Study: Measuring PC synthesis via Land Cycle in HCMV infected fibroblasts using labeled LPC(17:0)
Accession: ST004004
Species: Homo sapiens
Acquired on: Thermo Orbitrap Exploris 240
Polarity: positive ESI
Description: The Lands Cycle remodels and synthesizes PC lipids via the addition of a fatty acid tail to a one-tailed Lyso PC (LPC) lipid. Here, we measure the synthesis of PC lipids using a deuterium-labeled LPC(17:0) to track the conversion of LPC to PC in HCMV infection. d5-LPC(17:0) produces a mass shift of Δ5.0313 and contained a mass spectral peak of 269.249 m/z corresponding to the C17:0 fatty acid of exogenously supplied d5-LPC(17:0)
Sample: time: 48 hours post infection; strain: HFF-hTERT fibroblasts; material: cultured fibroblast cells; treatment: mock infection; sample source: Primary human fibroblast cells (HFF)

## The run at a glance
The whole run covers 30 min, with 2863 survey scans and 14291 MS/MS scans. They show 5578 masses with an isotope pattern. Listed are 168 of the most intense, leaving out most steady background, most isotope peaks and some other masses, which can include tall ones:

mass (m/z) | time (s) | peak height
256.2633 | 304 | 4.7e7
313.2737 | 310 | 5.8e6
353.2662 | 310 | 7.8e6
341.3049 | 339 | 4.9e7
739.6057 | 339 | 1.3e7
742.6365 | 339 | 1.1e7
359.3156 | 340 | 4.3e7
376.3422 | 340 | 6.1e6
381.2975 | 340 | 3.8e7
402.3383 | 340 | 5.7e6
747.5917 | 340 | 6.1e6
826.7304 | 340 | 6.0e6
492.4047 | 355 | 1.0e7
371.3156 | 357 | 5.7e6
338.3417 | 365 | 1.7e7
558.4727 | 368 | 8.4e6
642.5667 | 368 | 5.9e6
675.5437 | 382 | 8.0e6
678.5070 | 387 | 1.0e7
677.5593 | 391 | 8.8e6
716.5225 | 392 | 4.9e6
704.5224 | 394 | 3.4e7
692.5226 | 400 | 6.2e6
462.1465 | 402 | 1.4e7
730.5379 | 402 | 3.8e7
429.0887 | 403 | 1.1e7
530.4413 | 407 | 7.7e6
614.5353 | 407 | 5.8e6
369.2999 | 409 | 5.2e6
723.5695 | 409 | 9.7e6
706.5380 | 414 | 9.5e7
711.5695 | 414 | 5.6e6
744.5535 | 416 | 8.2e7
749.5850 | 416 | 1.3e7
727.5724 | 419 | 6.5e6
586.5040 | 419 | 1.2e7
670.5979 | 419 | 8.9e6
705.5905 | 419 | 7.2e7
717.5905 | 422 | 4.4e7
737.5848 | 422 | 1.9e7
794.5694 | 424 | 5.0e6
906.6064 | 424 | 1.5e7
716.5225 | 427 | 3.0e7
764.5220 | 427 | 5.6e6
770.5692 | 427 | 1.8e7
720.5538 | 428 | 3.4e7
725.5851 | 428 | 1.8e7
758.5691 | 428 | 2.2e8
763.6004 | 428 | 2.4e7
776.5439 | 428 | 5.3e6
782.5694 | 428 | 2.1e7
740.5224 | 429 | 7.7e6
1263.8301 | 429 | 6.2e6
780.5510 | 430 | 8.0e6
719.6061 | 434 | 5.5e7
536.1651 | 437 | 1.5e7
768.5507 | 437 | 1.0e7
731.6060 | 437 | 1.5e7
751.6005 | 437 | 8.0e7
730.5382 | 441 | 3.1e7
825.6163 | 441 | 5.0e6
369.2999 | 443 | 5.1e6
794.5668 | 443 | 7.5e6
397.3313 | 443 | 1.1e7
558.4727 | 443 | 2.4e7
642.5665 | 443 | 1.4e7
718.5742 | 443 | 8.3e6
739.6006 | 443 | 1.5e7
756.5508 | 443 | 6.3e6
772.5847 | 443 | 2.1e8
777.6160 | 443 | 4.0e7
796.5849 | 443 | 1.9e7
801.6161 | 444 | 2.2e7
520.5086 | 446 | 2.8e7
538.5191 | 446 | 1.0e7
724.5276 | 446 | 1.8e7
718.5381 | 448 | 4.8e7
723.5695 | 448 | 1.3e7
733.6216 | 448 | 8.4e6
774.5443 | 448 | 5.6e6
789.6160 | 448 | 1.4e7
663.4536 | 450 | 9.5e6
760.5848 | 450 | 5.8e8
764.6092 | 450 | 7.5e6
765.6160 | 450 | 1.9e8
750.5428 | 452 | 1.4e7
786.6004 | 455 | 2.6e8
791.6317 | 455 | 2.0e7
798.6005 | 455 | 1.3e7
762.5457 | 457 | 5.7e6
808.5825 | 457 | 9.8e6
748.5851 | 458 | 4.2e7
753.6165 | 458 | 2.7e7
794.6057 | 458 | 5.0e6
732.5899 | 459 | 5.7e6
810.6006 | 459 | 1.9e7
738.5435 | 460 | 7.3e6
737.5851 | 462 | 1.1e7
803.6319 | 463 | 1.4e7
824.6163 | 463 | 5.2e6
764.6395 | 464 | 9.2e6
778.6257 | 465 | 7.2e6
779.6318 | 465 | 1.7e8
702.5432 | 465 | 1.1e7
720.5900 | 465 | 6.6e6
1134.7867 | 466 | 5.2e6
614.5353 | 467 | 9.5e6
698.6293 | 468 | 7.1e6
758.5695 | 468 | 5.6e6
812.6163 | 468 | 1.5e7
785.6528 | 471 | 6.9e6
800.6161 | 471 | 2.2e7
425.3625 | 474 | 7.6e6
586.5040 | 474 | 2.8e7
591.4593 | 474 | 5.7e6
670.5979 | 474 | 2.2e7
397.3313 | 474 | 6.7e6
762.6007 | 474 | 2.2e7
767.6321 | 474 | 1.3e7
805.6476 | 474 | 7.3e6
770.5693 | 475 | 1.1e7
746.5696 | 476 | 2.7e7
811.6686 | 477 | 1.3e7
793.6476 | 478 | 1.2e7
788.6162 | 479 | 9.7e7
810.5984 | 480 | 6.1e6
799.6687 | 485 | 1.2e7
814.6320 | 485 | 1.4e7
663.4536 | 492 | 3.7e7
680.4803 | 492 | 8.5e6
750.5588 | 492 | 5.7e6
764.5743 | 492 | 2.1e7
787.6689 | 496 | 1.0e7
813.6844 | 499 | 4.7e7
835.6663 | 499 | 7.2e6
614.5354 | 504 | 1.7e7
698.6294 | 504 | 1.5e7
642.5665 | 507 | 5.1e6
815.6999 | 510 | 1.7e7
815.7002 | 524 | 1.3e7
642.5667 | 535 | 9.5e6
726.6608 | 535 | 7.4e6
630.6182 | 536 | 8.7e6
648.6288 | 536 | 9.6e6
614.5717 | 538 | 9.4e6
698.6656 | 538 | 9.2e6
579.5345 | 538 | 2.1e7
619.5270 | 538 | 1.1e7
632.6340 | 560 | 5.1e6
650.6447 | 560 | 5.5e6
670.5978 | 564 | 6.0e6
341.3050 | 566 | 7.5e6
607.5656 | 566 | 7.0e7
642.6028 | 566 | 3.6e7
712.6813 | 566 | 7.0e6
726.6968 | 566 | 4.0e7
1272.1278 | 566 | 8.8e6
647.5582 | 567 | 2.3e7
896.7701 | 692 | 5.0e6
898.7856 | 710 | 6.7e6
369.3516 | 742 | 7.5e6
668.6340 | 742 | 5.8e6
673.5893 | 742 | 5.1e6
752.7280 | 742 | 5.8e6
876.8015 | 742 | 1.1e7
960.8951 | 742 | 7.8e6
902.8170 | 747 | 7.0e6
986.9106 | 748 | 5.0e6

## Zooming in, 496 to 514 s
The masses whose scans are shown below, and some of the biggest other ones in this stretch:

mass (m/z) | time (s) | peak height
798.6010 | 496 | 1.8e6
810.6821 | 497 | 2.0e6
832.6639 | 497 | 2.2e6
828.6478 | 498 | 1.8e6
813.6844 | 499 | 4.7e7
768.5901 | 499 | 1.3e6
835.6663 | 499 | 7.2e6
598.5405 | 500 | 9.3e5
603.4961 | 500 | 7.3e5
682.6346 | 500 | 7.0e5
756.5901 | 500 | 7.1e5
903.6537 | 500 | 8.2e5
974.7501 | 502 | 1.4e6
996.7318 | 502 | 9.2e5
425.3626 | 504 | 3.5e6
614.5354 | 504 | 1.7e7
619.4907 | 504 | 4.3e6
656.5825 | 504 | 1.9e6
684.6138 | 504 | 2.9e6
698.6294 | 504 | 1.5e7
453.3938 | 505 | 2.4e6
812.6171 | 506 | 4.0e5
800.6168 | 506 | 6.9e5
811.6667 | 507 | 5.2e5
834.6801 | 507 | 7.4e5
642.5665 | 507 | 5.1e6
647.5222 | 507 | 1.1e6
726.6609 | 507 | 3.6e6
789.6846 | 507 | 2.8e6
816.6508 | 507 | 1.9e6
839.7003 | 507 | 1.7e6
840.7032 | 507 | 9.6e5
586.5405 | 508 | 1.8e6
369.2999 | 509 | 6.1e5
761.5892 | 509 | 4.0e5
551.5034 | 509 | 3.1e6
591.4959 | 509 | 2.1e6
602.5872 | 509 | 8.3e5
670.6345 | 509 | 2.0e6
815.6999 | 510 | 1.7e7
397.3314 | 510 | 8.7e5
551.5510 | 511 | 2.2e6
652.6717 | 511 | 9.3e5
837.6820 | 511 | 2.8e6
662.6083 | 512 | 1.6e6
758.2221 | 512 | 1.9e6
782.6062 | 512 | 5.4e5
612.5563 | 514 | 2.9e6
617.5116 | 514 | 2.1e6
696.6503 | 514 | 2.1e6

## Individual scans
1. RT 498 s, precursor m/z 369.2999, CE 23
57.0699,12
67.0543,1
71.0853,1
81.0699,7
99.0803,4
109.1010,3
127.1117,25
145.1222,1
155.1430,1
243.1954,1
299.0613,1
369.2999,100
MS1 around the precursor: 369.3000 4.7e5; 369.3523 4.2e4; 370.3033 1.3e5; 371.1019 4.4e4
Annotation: Composition C22H41O4+; not identified further. Class: Fatty Acyls. May be an in-source fragment.

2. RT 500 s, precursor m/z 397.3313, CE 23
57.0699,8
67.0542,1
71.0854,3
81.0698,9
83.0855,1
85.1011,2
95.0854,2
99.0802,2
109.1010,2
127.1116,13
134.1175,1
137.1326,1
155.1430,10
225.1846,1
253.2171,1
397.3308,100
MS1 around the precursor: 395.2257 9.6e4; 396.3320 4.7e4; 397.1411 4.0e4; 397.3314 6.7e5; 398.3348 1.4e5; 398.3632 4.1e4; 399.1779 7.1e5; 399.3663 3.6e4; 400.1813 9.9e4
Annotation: Composition C24H45O4+; not identified further. Class: Fatty Acyls. May be an in-source fragment.

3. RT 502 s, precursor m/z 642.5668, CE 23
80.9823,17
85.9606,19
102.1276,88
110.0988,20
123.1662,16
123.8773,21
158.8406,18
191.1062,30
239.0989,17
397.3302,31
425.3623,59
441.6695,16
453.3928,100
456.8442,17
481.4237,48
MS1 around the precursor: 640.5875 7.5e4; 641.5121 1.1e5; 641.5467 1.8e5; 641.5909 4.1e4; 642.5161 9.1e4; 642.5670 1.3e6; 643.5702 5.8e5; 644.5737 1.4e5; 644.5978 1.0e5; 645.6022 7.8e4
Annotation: Assigned ions: 453.3928 C28H53O4+, 425.3623 C26H49O4+. Composition C38H76NO6+; not identified further. Class: Glycerolipids.

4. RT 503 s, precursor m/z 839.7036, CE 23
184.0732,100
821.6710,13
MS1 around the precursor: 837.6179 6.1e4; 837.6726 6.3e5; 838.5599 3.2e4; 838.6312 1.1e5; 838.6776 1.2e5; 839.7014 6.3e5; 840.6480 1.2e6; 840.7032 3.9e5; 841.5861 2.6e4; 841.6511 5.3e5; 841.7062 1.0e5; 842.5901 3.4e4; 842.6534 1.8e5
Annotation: Likely formula C49H95N2O6P ([M+H]+, ion C49H96N2O6P+).

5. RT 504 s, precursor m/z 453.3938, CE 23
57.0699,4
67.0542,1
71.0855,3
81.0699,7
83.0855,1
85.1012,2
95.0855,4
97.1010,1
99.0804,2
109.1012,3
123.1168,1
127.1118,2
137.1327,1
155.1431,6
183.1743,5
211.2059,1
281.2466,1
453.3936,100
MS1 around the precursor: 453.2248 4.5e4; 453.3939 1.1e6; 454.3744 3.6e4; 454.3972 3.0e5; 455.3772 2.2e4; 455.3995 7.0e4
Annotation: Composition C28H53O4+; not identified further.

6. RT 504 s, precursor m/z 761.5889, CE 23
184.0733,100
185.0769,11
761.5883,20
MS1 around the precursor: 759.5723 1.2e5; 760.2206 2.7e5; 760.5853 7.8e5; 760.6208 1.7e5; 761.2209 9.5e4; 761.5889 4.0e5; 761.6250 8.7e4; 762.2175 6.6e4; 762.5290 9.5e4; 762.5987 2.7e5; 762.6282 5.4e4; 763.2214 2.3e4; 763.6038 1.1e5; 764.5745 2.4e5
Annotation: Likely the lipid PC 34:1 (C42H82NO8P, [M+H]+). What was isolated is the M+1 isotope of that ion.

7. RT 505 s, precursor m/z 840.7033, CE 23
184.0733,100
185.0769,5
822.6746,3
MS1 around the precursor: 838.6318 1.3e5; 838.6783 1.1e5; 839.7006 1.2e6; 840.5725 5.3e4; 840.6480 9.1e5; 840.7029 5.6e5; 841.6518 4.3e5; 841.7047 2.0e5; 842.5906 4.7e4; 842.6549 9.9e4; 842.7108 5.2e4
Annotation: Likely the lipid SM 44:3;O2 (C49H95N2O6P, [M+H]+). What was isolated is the M+1 isotope of that ion. The spectrum may be mixed.

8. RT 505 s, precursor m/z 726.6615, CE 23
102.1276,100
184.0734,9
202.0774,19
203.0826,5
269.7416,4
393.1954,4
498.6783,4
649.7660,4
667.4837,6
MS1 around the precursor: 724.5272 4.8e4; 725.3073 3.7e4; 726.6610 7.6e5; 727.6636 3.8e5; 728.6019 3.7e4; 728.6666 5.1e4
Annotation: Tentative composition C44H88NO6+.

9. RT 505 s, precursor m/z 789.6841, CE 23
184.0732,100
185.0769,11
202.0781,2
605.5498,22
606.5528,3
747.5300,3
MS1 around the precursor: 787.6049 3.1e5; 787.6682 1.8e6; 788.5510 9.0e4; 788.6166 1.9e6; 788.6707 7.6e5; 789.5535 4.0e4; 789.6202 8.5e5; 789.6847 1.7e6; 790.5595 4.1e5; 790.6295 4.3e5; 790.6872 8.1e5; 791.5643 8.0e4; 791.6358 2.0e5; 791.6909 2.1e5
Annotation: Level 3: SM 40:0;O2 | C45H93N2O6P | [M+H]+.

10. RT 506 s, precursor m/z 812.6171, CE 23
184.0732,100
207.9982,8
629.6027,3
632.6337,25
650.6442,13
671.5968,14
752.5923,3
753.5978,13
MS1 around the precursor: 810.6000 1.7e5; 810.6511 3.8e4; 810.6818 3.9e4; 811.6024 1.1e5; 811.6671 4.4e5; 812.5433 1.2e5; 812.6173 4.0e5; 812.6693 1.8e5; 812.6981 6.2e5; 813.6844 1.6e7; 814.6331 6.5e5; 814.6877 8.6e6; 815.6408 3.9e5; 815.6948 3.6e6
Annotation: Tentative composition C46H87NO8P+. Class: Glycerophospholipids. The spectrum may be mixed.

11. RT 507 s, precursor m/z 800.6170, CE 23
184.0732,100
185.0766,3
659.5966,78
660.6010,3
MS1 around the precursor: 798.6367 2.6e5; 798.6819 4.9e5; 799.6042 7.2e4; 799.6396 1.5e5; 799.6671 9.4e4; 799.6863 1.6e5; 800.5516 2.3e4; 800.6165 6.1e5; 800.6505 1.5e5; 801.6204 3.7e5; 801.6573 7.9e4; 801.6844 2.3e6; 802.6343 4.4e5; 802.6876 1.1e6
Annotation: Composition C45H87NO8P+; not identified further. Class: Glycerophospholipids.

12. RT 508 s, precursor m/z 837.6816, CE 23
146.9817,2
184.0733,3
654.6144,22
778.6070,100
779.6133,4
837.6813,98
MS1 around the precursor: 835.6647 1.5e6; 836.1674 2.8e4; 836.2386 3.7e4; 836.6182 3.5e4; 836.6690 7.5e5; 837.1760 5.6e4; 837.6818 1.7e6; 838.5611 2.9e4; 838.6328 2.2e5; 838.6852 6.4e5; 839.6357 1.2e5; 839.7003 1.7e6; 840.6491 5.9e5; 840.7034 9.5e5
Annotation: Likely formula C47H95N2O6P ([M+Na]+, ion C47H95N2NaO6P+).

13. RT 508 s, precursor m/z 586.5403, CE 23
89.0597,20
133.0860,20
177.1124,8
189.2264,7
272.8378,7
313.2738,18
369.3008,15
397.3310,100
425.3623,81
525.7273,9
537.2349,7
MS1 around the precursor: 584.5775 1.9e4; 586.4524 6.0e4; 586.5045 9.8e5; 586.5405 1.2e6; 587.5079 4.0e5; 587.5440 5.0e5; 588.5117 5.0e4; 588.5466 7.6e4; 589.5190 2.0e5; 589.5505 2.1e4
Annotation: Composition C35H72NO5+; not identified further. Some main peaks are unassigned, so the spectrum may be mixed.

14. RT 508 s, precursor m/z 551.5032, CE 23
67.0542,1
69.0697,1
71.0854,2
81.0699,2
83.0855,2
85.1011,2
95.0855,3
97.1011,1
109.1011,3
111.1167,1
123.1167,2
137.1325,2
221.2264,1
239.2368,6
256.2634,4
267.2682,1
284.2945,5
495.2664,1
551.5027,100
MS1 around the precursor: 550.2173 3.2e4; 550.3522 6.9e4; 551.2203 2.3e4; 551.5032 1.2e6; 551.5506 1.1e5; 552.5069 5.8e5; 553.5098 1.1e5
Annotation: Composition C35H67O4+; not identified further. Class: Glycerolipids.

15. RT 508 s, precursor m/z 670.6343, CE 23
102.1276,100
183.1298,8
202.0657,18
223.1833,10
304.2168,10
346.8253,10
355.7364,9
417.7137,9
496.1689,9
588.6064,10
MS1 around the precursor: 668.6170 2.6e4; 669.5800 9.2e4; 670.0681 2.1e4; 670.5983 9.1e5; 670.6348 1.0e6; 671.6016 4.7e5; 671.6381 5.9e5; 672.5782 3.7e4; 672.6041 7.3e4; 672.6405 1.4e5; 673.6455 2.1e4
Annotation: Tentative composition C41H84NO5+.

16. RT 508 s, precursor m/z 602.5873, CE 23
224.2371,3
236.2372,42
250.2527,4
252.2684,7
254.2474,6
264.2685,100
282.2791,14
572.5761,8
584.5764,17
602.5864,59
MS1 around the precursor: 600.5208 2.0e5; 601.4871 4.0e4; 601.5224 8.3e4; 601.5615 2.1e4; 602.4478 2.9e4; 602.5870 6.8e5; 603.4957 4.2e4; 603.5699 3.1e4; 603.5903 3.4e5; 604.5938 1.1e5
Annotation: Composition C40H76NO2+; not identified further. Class: Sphingolipids.

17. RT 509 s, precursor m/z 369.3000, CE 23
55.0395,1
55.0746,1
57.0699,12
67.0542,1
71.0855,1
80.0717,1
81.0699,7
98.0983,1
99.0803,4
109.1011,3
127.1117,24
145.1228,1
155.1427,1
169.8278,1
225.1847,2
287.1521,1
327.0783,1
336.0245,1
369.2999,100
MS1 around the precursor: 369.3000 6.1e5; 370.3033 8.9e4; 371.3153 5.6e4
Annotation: Composition C22H41O4+; not identified further. May be an in-source fragment.

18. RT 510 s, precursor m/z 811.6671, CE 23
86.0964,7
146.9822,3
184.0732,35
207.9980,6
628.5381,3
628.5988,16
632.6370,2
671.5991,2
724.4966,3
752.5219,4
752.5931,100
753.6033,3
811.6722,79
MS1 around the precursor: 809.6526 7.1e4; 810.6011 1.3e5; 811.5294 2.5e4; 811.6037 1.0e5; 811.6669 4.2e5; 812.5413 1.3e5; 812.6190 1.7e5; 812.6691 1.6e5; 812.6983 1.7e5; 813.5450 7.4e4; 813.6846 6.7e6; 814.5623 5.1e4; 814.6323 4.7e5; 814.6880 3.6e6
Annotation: Comes out with scan 9, and together they fit one molecule, C45H93N2O6P, as [M+H]+ there and [M+Na]+ here. Without that clue: Likely the lipid SM 42:3;O2 (C47H91N2O6P, [M+H]+). This scan alone may not settle the call.

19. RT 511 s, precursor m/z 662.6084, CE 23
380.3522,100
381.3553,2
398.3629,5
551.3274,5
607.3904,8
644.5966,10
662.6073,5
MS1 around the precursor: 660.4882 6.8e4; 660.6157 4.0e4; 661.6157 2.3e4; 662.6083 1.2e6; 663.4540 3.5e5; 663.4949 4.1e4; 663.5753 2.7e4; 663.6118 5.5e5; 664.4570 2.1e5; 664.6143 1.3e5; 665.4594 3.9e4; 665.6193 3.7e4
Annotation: Peaks explained: 644.5966 C42H78NO3+, 398.3629 C24H48NO3+, 380.3522 C24H46NO2+. Composition C42H80NO4+; not identified further. Class: Fatty Acyls.

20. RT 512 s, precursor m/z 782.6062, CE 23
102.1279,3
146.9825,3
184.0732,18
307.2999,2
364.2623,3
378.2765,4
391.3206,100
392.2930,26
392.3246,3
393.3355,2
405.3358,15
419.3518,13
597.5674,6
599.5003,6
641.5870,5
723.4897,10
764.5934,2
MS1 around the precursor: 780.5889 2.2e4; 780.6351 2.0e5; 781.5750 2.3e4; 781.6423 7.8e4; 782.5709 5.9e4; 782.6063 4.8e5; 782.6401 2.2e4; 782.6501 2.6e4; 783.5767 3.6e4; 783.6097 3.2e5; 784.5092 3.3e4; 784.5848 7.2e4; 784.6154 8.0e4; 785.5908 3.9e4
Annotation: Composition C45H85NO7P+; not identified further. Class: Glycerophospholipids.

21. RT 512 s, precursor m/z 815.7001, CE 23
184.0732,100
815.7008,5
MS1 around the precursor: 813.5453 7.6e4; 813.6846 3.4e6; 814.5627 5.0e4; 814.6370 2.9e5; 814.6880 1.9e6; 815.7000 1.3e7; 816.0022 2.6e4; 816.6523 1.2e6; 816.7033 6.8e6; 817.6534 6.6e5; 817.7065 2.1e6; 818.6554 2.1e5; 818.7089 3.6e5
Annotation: Comes out with scan 12, and together they fit one molecule, C47H95N2O6P, as [M+Na]+ there and [M+H]+ here. Likely the lipid SM 42:1;O2 (C47H95N2O6P, [M+H]+).

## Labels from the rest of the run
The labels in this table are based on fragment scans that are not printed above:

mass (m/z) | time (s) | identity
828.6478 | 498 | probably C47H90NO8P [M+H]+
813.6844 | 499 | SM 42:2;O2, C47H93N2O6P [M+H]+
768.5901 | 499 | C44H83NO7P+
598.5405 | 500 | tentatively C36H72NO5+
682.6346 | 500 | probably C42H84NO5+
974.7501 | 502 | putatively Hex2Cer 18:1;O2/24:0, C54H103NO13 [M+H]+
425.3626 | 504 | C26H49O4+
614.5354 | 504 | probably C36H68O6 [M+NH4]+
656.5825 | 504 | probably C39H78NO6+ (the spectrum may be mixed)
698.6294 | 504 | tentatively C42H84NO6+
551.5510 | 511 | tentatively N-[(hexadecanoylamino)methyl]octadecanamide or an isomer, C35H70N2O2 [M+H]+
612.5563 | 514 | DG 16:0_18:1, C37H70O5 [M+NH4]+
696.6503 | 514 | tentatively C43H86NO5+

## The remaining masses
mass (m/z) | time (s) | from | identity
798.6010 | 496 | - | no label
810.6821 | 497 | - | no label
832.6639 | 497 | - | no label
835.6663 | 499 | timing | probably [M+Na]+ of the molecule that gives 813.6844 (SM 42:2;O2)
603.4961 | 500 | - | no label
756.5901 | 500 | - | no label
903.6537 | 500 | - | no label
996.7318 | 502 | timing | probably [M+Na]+ of the molecule that gives 974.7501 (putatively Hex2Cer 18:1;O2/24:0)
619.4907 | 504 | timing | probably [M+Na]+ of the molecule that gives 614.5354 (C36H68O6)
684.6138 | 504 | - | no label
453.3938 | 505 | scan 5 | C28H53O4+
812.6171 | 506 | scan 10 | tentatively C46H87NO8P+ (the spectrum may be mixed)
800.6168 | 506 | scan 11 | C45H87NO8P+
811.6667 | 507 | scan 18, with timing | likely SM 42:3;O2, C47H91N2O6P [M+H]+, though it may just be [M+Na]+ of the molecule that gives 789.6846 (SM 40:0;O2)
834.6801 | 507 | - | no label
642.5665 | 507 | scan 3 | C38H76NO6+
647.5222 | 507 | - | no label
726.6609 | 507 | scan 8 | tentatively C44H88NO6+
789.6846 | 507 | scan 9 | SM 40:0;O2, C45H93N2O6P [M+H]+
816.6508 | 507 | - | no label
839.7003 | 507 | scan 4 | probably C49H95N2O6P [M+H]+
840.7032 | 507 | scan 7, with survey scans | probably an isotope peak of 839.7003
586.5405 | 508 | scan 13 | probably C35H72NO5+ (the spectrum may be mixed)
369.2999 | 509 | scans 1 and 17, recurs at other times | C22H41O4+ (perhaps background, or a peak's tail)
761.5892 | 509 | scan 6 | perhaps an isotope peak of C42H83NO8P+
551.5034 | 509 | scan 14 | C35H67O4+
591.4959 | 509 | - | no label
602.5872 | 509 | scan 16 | C40H76NO2+
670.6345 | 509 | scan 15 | tentatively C41H84NO5+
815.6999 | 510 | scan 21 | likely SM 42:1;O2, C47H95N2O6P [M+H]+
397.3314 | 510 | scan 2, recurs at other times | C24H45O4+ (perhaps background, or a peak's tail)
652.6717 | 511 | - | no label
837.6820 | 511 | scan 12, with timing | probably [M+Na]+ of the molecule that gives 815.6999 (likely SM 42:1;O2)
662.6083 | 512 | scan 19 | C42H80NO4+
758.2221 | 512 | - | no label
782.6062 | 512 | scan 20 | C45H85NO7P+
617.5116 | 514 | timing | probably [M+Na]+ of the molecule that gives 612.5563 (DG 16:0_18:1)

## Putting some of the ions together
- At 499 s, 2 masses probably come from one molecule, SM 42:2;O2 (C47H93N2O6P): 813.6844 [M+H]+ and 835.6663 [M+Na]+.
- At 502 s, 2 masses probably come from one molecule, putatively Hex2Cer 18:1;O2/24:0 (C54H103NO13): 974.7501 [M+H]+ and 996.7318 [M+Na]+.
- At 504 s, 2 masses probably come from one molecule, C36H68O6: 614.5354 [M+NH4]+ and 619.4907 [M+Na]+.
- At 510 s, 2 masses probably come from one molecule, likely SM 42:1;O2 (C47H95N2O6P): 815.6999 [M+H]+ and 837.6820 [M+Na]+.
- At 514 s, 2 masses probably come from one molecule, DG 16:0_18:1 (C37H70O5): 612.5563 [M+NH4]+ and 617.5116 [M+Na]+.